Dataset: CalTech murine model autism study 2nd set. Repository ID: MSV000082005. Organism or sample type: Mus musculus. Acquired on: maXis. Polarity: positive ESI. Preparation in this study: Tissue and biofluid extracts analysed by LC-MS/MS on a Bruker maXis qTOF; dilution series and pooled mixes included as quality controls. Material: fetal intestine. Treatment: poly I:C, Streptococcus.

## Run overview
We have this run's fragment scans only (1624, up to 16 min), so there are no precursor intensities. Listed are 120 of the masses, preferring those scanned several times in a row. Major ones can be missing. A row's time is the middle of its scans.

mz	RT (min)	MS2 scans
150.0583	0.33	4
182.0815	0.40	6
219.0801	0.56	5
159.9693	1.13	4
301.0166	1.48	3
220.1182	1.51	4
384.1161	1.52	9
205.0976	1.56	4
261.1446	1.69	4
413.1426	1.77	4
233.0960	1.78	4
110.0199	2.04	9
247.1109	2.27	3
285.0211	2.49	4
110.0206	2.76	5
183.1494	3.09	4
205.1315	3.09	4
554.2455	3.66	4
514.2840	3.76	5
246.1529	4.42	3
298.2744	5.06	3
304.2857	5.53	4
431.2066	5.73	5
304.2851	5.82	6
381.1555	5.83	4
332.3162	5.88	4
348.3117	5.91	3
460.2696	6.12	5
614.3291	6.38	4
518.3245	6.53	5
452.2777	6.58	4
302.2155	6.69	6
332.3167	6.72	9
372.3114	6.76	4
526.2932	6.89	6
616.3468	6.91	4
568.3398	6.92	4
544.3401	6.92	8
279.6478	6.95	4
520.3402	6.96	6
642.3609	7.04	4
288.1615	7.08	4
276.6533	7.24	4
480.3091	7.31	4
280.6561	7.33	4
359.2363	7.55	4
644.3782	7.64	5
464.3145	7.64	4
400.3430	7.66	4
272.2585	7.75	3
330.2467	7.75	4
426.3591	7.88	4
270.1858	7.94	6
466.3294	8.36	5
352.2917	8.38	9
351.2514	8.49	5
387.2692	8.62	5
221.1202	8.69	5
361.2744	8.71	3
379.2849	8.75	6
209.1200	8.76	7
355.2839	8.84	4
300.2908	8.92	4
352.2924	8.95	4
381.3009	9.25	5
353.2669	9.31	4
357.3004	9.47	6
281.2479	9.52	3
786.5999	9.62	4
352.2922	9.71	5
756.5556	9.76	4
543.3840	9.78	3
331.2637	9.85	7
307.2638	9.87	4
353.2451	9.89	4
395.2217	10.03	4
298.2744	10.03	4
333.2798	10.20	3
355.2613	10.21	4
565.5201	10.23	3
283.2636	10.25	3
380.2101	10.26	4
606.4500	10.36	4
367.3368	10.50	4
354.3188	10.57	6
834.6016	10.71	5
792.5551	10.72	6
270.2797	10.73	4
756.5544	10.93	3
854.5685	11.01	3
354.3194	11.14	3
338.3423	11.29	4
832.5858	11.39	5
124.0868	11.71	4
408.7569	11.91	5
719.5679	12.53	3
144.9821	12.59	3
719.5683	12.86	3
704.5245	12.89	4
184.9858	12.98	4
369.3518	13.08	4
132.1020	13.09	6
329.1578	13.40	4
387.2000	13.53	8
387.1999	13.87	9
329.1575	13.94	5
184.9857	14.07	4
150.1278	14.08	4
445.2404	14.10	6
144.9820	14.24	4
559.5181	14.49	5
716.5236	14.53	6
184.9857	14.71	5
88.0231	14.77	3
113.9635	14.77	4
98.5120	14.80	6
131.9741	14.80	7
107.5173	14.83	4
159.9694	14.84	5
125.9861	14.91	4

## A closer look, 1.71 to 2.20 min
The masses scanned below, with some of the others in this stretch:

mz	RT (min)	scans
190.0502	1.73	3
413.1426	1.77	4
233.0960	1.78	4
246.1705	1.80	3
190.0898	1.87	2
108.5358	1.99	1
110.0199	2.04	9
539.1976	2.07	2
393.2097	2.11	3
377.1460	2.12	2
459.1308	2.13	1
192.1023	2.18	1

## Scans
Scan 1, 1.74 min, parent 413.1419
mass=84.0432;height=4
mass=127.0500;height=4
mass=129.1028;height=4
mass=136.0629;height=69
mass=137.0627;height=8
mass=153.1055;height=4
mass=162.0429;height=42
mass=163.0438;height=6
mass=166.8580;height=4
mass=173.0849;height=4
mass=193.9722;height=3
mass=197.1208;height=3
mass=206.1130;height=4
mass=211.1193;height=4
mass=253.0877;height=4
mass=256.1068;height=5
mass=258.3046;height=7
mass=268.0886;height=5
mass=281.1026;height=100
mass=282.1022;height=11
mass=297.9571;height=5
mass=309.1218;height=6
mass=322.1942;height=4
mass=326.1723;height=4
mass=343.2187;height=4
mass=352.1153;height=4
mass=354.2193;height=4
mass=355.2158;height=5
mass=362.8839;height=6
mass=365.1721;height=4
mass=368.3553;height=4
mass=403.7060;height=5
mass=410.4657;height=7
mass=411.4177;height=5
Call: Tentatively N6-Threonylcarbamoyladenosine, CC(O)C(NC(=O)Nc1ncnc2c1ncn2C1OC(CO)C(O)C1O)C(=O)O (C15H20N6O8, [M+H]+). Confidence 0.56. Class: Purine nucleosides.
Possible structures for C15H20N6O8 [M+H]+ (probability):
- 0.56 N6-Threonylcarbamoyladenosine, CC(O)C(NC(=O)Nc1ncnc2c1ncn2C1OC(CO)C(O)C1O)C(=O)O
- 0.05 CC(O)C(NC(=O)N(c1ncnc2nc[nH]c12)C1OC(CO)C(O)C1O)C(=O)O
- 0.03 CC(O)C(NC(=O)Nc1ncnc2nc[nH]c12)C(=O)OC1OC(CO)C(O)C1O
- 0.36 not listed

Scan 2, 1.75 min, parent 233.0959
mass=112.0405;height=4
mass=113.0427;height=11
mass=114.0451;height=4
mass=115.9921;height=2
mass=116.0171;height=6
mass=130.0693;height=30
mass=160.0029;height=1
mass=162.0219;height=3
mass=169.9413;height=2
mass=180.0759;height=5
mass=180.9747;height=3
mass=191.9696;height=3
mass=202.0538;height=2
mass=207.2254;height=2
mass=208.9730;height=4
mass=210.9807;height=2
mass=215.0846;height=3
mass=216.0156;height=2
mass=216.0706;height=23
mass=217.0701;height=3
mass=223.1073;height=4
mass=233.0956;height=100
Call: Mass differences fit H2O to 215.0846. Peaks explained: 130.0693 C6H12NS+, 113.0427 C6H9S+. Composition C9H17N2O3S+; not identified further.

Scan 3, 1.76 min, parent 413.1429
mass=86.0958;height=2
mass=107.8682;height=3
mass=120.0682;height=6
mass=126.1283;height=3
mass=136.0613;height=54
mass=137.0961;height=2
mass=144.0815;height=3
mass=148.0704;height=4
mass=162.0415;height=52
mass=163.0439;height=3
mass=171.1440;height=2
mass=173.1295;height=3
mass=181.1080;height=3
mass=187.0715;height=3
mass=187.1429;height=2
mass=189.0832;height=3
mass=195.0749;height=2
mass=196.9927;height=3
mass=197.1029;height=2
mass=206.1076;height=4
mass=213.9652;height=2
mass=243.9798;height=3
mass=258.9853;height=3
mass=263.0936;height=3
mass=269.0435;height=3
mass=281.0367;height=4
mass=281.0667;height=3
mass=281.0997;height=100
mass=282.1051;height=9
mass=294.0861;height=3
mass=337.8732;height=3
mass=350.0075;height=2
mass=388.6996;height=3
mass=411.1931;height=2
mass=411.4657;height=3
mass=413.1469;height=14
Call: Mass differences fit C5H8O4 to 281.0997. Fragments: 281.0997 C10H13N6O4+, 162.0415 C6H4N5O+. Tentatively N6-Threonylcarbamoyladenosine, CC(O)C(NC(=O)Nc1ncnc2c1ncn2C1OC(CO)C(O)C1O)C(=O)O (C15H20N6O8, [M+H]+). Confidence 0.63. Class: Purine nucleosides.
Possible structures for C15H20N6O8 [M+H]+ (probability):
- 0.63 N6-Threonylcarbamoyladenosine, CC(O)C(NC(=O)Nc1ncnc2c1ncn2C1OC(CO)C(O)C1O)C(=O)O
- 0.37 not listed

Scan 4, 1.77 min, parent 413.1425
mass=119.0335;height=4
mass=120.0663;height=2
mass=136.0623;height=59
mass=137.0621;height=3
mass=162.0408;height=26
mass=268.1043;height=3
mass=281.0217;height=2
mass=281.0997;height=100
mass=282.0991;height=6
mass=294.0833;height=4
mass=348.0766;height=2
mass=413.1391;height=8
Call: Formula C15H20N6O8, ion [M+H]+. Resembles N6-Threonylcarbamoyladenosine (CC(O)C(NC(=O)Nc1ncnc2c1ncn2C1OC(CO)C(O)C1O)C(=O)O) but not peak for peak; possibly an isomer. (Nucleosides, nucleotides, and analogues > Purine nucleosides)

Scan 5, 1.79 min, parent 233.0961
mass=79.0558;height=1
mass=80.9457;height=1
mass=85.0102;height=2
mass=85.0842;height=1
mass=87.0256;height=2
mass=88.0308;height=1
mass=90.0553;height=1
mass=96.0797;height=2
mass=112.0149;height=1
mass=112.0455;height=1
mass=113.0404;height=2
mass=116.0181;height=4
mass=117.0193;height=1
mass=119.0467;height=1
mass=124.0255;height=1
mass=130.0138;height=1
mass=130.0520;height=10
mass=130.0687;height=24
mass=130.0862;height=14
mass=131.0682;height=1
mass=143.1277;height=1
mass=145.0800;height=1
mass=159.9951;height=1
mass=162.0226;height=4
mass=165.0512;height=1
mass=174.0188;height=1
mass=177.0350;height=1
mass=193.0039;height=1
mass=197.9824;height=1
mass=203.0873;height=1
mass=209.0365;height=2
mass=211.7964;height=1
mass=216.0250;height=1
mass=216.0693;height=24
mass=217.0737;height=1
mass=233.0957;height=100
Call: Fragment formulas: 216.0693 C9H14NO3S+, 162.0226 C5H8NO3S+, 130.0862 C6H12NO2+, 130.0687 C6H12NS+, 87.0256 C4H7S+, 85.0102 C4H5S+. Composition C9H17N2O3S+; not identified further. Confidence 0.94.

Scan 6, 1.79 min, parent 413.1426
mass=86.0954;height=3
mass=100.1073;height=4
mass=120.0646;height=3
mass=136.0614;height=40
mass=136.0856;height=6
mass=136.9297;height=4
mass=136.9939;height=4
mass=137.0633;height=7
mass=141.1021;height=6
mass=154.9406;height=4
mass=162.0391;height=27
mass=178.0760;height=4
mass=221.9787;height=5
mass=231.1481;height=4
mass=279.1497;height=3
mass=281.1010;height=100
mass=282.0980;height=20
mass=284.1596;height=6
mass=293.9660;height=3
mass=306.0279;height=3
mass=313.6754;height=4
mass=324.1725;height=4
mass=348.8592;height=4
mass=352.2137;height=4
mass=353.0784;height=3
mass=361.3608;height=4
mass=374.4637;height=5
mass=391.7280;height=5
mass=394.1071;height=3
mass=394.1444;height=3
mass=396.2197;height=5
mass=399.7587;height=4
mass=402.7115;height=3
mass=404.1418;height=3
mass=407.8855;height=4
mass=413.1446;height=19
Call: Mass differences fit C5H8O4 to 281.1010. Fragments: 162.0391 C5H8NO5+, 141.1021 C7H13N2O+. Tentatively N6-Threonylcarbamoyladenosine, CC(O)C(NC(=O)Nc1ncnc2c1ncn2C1OC(CO)C(O)C1O)C(=O)O (C15H20N6O8, [M+H]+). Confidence 0.56. Class: Purine nucleosides.
Possible structures for C15H20N6O8 [M+H]+ (probability):
- 0.56 N6-Threonylcarbamoyladenosine, CC(O)C(NC(=O)Nc1ncnc2c1ncn2C1OC(CO)C(O)C1O)C(=O)O
- 0.05 CC(O)C(NC(=O)N(c1ncnc2nc[nH]c12)C1OC(CO)C(O)C1O)C(=O)O
- 0.03 CC(O)C(NC(=O)Nc1ncnc2nc[nH]c12)C(=O)OC1OC(CO)C(O)C1O
- 0.36 not listed

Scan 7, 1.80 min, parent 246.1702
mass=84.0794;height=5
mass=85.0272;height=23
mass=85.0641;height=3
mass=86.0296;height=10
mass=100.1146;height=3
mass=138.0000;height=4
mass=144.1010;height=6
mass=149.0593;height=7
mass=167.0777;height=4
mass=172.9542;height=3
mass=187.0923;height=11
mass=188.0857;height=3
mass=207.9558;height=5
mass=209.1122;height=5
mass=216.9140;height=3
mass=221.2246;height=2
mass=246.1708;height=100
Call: Composition C12H24NO4+; not identified further.

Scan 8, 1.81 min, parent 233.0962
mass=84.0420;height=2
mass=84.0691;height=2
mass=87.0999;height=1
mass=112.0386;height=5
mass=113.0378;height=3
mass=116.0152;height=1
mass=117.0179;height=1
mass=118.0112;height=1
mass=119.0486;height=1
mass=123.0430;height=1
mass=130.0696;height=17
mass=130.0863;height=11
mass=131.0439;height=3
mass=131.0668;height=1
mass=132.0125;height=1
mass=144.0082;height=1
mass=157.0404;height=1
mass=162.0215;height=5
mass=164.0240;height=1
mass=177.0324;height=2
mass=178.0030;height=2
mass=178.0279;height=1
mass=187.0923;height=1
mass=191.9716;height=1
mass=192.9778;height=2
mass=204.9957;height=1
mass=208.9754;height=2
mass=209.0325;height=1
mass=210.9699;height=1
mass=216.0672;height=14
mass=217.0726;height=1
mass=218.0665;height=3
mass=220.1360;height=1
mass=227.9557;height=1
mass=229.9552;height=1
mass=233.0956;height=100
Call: Mass differences fit C4H8 to 177.0324. Composition C9H17N2O3S+; not identified further.

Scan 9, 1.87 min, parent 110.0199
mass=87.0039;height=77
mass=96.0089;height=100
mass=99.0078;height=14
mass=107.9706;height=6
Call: Reads as inorganic or metal-containing ion. A better scan would help confirm this. Confidence 0.90.

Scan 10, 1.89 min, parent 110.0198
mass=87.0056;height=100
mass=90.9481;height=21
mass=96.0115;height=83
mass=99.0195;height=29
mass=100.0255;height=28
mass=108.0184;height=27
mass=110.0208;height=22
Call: Reads as inorganic or metal-containing ion. A better scan would help confirm this. Confidence 0.90.

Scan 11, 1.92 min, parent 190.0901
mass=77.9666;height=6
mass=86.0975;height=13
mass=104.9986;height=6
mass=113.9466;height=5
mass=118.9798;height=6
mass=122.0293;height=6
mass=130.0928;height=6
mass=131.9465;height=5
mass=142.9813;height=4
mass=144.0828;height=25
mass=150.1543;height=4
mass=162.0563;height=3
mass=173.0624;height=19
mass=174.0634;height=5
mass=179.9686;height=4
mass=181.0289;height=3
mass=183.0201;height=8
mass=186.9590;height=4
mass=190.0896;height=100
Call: Mass differences fit NH3 to 173.0624. Composition C8H16NO2S+; not identified further. A better scan would help confirm this.

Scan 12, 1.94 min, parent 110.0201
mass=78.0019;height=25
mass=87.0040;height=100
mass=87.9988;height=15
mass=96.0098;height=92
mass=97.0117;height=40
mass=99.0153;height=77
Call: Reads as inorganic or metal-containing ion. A better scan would help confirm this. Confidence 0.90.

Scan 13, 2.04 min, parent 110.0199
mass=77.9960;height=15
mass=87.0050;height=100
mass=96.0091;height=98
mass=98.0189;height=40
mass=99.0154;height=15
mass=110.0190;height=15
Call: Reads as inorganic or metal-containing ion. A better scan would help confirm this. Confidence 0.90.

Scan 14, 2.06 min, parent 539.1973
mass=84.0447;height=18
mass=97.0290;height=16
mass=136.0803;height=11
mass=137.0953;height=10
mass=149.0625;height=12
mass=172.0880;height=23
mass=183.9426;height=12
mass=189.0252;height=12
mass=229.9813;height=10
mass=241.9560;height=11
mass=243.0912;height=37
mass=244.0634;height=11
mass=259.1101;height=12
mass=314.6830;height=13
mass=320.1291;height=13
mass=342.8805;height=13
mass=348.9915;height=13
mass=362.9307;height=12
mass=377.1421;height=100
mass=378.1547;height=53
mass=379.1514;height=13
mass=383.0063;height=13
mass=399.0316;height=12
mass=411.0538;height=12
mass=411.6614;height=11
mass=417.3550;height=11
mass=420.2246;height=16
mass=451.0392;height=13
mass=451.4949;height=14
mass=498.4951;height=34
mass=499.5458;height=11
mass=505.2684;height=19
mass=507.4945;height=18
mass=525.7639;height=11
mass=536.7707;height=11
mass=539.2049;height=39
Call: Mass differences fit C6H10O5 to 377.1421. Small ions: 97.0290 C5H5O2+, 84.0447 C4H6NO+.

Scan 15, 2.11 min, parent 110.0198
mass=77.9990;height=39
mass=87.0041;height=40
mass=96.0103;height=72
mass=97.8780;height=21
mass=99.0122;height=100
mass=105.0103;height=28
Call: Reads as inorganic or metal-containing ion. Confidence 0.81.

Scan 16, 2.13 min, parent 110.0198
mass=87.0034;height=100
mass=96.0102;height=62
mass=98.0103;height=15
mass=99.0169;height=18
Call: Reads as inorganic or metal-containing ion. A better scan would help confirm this. Confidence 0.80.

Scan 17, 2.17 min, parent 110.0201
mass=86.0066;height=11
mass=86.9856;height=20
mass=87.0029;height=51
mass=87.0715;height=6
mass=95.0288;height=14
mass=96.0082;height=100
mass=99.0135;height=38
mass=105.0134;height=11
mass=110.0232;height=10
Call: Reads as inorganic or metal-containing ion. A better scan would help confirm this. Confidence 0.90.

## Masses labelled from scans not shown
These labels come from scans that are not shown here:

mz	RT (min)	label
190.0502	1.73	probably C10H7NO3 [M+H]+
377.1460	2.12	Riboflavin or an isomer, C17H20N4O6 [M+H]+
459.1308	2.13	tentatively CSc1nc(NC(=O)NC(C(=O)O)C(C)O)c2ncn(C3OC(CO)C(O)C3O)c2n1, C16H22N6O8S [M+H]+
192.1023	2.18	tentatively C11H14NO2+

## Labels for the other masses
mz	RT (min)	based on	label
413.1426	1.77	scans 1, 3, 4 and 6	tentatively N6-Threonylcarbamoyladenosine, C15H20N6O8 [M+H]+
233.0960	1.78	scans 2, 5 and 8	probably C9H17N2O3S+
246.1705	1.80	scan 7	probably C12H24NO4+
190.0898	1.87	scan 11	probably C8H16NO2S+
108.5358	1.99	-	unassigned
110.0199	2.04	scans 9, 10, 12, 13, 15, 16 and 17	probably an inorganic or metal-containing ion
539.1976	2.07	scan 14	unassigned
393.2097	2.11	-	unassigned